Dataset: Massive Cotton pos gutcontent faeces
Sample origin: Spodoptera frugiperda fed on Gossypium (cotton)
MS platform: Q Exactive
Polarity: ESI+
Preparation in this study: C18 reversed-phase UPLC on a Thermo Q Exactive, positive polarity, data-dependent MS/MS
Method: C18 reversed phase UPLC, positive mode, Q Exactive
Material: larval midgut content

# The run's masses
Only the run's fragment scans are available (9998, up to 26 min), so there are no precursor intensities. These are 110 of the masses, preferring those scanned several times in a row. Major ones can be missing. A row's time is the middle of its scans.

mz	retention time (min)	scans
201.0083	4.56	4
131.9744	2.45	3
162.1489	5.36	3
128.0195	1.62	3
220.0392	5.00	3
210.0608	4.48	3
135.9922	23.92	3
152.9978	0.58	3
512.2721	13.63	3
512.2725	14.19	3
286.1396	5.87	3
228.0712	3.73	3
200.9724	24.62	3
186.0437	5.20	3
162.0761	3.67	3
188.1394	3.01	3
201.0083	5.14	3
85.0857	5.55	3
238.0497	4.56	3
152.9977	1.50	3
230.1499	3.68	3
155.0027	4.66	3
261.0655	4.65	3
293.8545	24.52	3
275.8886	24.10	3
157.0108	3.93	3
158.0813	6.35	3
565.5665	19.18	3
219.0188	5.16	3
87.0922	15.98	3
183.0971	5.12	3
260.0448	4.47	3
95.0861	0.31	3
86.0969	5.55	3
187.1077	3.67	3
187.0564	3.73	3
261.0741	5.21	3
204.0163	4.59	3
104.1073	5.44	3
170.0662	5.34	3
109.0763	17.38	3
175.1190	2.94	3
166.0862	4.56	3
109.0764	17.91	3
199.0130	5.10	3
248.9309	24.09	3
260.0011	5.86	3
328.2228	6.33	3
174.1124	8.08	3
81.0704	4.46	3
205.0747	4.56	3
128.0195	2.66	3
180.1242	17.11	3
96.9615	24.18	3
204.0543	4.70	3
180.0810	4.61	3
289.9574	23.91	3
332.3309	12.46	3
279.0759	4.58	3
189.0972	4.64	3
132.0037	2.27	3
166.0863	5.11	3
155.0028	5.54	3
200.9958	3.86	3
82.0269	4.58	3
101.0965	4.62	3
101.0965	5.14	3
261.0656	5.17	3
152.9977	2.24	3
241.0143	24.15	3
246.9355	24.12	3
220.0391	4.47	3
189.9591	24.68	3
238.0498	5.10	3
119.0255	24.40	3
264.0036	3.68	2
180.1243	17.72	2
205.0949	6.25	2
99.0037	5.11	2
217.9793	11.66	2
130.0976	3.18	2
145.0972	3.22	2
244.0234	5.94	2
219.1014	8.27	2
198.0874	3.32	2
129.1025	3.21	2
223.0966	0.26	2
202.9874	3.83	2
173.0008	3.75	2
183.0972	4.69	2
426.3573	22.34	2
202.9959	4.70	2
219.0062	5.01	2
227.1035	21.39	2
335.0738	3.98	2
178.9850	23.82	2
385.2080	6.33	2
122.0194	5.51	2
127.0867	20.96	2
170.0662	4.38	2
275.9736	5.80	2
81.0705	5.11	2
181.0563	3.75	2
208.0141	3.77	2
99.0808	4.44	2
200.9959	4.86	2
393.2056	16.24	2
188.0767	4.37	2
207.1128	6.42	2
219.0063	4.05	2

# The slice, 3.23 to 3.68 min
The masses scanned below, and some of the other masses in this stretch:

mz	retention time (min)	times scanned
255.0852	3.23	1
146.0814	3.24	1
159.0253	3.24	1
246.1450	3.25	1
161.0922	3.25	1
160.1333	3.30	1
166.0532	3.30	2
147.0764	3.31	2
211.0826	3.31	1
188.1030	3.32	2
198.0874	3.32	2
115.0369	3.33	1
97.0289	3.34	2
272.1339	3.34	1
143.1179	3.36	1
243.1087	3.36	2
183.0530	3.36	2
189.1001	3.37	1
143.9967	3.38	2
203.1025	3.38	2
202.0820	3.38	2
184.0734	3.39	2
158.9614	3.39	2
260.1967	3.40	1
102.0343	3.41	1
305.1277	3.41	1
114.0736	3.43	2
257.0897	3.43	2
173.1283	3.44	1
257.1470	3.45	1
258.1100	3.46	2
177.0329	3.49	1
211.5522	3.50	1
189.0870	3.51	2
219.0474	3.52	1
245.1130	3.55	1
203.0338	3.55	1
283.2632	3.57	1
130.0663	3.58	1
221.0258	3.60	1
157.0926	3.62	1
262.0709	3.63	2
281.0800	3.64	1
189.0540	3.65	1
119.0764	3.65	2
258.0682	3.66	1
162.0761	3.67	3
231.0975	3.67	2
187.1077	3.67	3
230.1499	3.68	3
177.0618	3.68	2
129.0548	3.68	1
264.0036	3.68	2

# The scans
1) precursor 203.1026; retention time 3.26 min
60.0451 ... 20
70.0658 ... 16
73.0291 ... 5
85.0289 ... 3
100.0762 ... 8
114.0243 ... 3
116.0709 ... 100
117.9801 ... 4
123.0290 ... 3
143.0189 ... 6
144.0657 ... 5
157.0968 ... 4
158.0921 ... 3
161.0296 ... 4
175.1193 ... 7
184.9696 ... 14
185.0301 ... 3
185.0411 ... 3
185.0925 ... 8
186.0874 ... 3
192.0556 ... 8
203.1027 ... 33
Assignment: Assigned product ions: 116.0709 C5H10NO2+, 70.0658 C4H8N+, 60.0451 C2H6NO+. Likely formula C8H14N2O4 ([M+H]+, ion C8H15N2O4+). Likely class: Carboxylic acids and derivatives.
Candidates for C8H14N2O4 [M+H]+, with the chance of each:
  Ser-Pro, NC(CO)C(=O)N1CCCC1C(=O)O: 0.48
  not listed: 0.52

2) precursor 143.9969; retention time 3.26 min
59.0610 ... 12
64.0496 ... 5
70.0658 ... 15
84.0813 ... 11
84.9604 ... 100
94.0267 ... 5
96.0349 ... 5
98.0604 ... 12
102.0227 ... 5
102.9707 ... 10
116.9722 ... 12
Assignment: Likely calcium adduct ion: CaC3H6NO3+. This scan alone may not settle the call.

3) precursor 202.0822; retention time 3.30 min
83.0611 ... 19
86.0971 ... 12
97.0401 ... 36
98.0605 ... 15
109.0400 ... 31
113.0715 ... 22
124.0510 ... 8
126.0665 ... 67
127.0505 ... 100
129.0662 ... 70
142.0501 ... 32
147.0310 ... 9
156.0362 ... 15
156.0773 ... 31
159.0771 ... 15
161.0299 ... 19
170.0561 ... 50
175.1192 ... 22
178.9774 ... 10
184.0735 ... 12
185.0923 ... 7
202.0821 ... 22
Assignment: Precursor loses CH4O to 170.0561, HNCO to 159.0771, CH2O2 to 156.0773, C2H5NO2 to 127.0505. Assigned ions: 170.0561 C6H8N3O3+, 129.0662 C5H9N2O2+, 127.0505 C5H7N2O2+, 126.0665 C5H8N3O+. Likely formula C7H11N3O4 ([M+H]+, ion C7H12N3O4+).

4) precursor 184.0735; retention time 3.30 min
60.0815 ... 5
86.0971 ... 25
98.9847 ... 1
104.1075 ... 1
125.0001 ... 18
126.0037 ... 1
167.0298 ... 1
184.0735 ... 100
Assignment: Fragments: 125.0001 C2H6O4P+, 86.0971 C5H12N+, 60.0815 C3H10N+. Composition C5H15NO4P+; not identified further.

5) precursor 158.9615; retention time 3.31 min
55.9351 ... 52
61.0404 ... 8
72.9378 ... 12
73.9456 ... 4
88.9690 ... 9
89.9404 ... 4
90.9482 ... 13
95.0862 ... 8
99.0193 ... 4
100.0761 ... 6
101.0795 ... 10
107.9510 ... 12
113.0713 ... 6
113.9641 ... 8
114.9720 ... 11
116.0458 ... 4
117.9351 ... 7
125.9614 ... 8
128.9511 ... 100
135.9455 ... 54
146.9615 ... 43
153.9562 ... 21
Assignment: Reads as salt cluster ion.

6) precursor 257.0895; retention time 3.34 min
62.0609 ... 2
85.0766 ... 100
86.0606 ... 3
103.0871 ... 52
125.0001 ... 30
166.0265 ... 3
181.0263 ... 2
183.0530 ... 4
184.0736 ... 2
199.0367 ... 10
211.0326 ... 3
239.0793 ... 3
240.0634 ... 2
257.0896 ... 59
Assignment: Assigned ions: 199.0367 C5H12O6P+, 125.0001 C2H6O4P+, 103.0871 C4H11N2O+, 85.0766 C4H9N2+. Ion formula probably C7H18N2O6P+.

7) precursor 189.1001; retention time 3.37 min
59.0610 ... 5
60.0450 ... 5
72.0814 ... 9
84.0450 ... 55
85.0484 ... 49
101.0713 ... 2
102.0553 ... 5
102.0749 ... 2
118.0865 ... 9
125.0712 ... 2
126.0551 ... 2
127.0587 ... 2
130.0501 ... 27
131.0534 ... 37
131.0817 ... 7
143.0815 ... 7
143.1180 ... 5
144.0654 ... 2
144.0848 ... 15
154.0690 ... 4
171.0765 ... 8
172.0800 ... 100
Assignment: Low-mass fragments fit 131.0817 C5H11N2O2+, 130.0501 C5H8NO3+, 118.0865 C5H12NO2+, 84.0450 C4H6NO+, 72.0814 C4H10N+. No formula scored well. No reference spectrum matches.

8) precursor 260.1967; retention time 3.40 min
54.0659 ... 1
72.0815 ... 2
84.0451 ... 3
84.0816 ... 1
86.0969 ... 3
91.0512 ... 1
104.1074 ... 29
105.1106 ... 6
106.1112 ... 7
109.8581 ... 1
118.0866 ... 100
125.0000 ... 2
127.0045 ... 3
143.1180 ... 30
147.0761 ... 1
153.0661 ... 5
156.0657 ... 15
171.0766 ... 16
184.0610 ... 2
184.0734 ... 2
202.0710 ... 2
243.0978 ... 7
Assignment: Assigned product ions: 143.1180 C7H15N2O+, 118.0866 C5H12NO2+. Ion formula probably C12H26N3O3+.

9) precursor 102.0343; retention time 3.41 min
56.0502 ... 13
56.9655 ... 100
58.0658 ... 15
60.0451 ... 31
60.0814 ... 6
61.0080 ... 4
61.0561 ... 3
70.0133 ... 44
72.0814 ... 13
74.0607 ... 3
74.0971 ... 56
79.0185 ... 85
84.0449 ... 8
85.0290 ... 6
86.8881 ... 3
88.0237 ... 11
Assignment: No formula scored well. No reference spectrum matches.

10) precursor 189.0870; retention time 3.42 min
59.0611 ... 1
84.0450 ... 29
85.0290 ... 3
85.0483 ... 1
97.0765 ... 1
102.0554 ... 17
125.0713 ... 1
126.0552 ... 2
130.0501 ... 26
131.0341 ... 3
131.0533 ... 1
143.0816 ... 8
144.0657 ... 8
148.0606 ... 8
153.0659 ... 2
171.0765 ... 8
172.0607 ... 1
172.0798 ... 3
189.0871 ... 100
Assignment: Assigned ions: 130.0501 C5H8NO3+, 84.0450 C4H6NO+. Likely formula C7H12N2O4 ([M+H]+, ion C7H13N2O4+). Likely class: Carboxylic acids and derivatives.
Candidates for C7H12N2O4 [M+H]+, with the chance of each:
  2-(1-aminoethylideneamino)pentanedioic acid, CC(N)=NC(CCC(=O)O)C(=O)O: 0.44
  2-(ethyldiazenyl)pentanedioic acid, CCN=NC(CCC(=O)O)C(=O)O: 0.06
  2-(methyliminomethylamino)pentanedioic acid, CN=CNC(CCC(=O)O)C(=O)O: 0.05
  not listed: 0.45

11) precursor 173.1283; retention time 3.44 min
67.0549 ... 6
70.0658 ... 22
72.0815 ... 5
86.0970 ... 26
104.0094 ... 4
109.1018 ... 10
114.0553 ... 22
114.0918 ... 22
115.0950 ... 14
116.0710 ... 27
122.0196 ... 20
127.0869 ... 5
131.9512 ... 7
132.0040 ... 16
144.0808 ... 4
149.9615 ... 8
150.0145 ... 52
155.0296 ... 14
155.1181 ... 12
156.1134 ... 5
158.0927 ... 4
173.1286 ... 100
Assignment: Precursor loses H2O to 155.1181, C2H6O to 127.0869, C3H9N to 114.0553. Fragments: 116.0710 C5H10NO2+, 86.0970 C5H12N+. Likely formula C8H16N2O2 ([M+H]+, ion C8H17N2O2+).

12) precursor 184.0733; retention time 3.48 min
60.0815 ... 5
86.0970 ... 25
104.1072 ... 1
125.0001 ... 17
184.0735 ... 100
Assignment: Assigned ions: 125.0001 C2H6O4P+, 86.0970 C5H12N+, 60.0815 C3H10N+. Best structure, with high confidence: Phosphocholine, C[N+](C)(C)CCOP(=O)([O-])O (C5H15NO4P, [M]+).
Candidates for C5H14NO4P [M]+, with the chance of each:
  Phosphocholine, C[N+](C)(C)CCOP(=O)([O-])O: 0.96
  not listed: 0.04

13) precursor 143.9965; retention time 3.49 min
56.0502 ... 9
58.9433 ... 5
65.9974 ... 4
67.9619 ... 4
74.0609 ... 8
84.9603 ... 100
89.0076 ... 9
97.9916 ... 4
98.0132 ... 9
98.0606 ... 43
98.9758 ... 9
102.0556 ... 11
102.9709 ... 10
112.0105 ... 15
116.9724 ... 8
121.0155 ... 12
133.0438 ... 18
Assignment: No formula scored well. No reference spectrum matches.

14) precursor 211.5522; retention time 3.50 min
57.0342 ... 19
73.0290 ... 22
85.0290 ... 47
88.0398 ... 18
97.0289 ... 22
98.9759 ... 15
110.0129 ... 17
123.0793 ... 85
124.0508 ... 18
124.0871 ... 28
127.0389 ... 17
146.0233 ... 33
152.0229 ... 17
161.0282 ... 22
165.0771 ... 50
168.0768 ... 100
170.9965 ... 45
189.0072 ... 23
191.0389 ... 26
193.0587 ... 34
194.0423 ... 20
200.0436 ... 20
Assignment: No formula scored well. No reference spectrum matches.

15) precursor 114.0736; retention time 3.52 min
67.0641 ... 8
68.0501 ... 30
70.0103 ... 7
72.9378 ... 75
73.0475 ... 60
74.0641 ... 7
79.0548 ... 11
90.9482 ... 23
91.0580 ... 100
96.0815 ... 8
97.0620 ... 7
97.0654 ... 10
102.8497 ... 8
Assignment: No formula scored well. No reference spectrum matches.

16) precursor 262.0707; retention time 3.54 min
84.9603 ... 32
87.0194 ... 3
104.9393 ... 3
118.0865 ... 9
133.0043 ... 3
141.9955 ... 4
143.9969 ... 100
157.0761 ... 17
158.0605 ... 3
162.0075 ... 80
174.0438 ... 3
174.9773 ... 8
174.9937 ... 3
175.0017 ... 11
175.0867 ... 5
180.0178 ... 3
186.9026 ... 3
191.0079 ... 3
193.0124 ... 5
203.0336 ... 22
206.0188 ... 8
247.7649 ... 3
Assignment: Likely calcium adduct ion: CaC7H16N3O5+.

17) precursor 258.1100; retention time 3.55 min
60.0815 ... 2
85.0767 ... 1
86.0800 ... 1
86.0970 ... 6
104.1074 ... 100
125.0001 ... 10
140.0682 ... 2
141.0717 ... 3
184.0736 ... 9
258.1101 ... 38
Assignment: Fragments: 184.0736 C5H15NO4P+, 125.0001 C2H6O4P+, 104.1074 C5H14NO+. [M+H]+ of Glycero-3-phosphocholine (C8H20NO6P); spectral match. C[N+](C)(C)CCOP(=O)([O-])OCC(O)CO A positional isomer or stereoisomer could give the same spectrum.

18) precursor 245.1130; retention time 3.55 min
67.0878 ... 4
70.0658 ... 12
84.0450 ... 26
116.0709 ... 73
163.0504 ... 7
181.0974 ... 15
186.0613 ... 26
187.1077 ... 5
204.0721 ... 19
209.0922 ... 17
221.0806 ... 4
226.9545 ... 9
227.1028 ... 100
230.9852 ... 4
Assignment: Precursor loses H2O to 227.1028, 2 H2O to 209.0922, CH2O2 + H2O to 181.0974, C5H7NO3 to 116.0709. Fragment formulas: 227.1028 C10H15N2O4+, 116.0709 C5H10NO2+. [M+H]+ of C10H16N2O5; a weak lead is Glu-Pro, NC(CCC(=O)O)C(=O)N1CCCC1C(=O)O or something close to it. Likely class: Carboxylic acids and derivatives.

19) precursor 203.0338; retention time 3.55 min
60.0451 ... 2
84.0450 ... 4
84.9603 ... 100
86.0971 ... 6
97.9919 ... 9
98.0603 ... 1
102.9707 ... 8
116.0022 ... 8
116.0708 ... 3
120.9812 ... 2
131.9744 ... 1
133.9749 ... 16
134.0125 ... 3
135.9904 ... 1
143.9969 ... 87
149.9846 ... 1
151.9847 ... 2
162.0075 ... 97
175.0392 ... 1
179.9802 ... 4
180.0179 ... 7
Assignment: Likely calcium adduct ion: CaC5H11N2O4+.

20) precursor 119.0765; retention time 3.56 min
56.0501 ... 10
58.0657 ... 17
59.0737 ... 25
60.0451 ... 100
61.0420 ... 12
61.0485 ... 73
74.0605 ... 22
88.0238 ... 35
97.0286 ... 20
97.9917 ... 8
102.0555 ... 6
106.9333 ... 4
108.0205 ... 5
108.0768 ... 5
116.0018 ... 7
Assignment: Low-mass fragments fit 58.0657 C3H8N+. No formula scored well. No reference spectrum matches.

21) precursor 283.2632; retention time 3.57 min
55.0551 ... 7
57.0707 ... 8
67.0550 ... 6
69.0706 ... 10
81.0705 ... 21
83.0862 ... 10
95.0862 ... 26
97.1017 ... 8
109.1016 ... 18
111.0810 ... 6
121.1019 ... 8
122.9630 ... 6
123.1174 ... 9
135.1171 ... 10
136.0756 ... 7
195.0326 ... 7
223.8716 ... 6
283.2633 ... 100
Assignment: Assigned ions: 135.1171 C10H15+, 109.1016 C8H13+, 95.0862 C7H11+, 83.0862 C6H11+, 81.0705 C6H9+, 69.0706 C5H9+. Likely formula C18H34O2 ([M+H]+, ion C18H35O2+).

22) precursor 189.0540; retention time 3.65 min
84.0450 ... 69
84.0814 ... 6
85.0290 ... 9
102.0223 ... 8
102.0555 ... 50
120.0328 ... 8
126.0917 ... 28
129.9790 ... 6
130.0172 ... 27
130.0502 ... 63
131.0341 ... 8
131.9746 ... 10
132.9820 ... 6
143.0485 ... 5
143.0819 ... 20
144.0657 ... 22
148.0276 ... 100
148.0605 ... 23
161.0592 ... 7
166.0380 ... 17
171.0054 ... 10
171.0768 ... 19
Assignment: Low-mass fragments fit 126.0917 C7H12NO+, 85.0290 C4H5O2+, 84.0814 C5H10N+, 84.0450 C4H6NO+. No formula scored well. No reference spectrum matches.

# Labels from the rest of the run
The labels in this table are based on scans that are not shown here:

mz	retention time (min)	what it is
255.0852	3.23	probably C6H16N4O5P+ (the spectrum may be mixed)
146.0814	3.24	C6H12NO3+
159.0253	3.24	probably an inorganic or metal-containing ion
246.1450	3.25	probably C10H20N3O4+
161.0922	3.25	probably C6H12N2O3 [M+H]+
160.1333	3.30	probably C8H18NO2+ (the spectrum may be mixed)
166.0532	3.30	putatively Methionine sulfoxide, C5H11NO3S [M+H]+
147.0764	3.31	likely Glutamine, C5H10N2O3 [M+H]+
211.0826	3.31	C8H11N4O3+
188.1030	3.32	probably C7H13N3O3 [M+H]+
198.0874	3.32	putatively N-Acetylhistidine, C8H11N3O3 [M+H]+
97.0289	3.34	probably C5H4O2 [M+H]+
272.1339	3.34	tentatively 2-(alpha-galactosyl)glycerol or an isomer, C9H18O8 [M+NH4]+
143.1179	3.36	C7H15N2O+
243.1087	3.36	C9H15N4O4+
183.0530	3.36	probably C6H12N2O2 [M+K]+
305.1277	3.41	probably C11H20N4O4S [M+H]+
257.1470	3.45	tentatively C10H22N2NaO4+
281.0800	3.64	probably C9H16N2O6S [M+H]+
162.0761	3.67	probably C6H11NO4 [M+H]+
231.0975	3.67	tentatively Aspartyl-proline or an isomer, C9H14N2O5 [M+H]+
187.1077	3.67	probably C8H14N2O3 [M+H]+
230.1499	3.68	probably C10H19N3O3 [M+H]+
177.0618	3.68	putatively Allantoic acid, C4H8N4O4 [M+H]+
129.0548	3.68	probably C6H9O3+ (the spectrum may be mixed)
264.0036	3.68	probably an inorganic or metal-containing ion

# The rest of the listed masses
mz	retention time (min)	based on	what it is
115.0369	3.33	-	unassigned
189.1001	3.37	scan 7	unassigned
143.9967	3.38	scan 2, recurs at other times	probably a calcium adduct ion (perhaps background, or a peak's tail)
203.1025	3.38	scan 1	probably C8H14N2O4 [M+H]+
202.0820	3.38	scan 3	probably C7H11N3O4 [M+H]+
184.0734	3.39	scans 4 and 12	Phosphocholine, C5H15NO4P [M]+
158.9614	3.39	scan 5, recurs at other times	probably a salt cluster ion (perhaps background, or a peak's tail)
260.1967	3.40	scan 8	tentatively C12H26N3O3+
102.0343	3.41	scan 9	unassigned
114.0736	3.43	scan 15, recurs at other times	unassigned (perhaps background, or a peak's tail)
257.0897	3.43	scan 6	tentatively C7H18N2O6P+
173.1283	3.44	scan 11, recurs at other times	probably C8H16N2O2 [M+H]+ (perhaps background, or a peak's tail)
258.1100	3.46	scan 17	putatively Glycero-3-phosphocholine, C8H20NO6P [M+H]+
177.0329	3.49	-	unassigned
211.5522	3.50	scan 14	unassigned
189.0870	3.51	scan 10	probably C7H12N2O4 [M+H]+
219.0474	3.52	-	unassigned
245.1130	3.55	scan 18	tentatively Glu-Pro or an isomer, C10H16N2O5 [M+H]+
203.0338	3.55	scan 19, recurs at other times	probably a calcium adduct ion (perhaps background, or a peak's tail)
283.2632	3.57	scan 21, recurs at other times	probably C18H34O2 [M+H]+ (perhaps background, or a peak's tail)
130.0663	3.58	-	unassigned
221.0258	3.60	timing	probably [M+2Na-H]+ of the molecule that gives 177.0618 (putatively Allantoic acid)
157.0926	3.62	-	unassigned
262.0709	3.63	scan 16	probably a calcium adduct ion
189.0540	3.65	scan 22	unassigned
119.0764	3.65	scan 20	unassigned
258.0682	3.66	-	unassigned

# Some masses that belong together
- At 3.68 min, 2 masses probably come from one molecule, putatively Allantoic acid (C4H8N4O4): 177.0618 [M+H]+ and 221.0258 [M+2Na-H]+.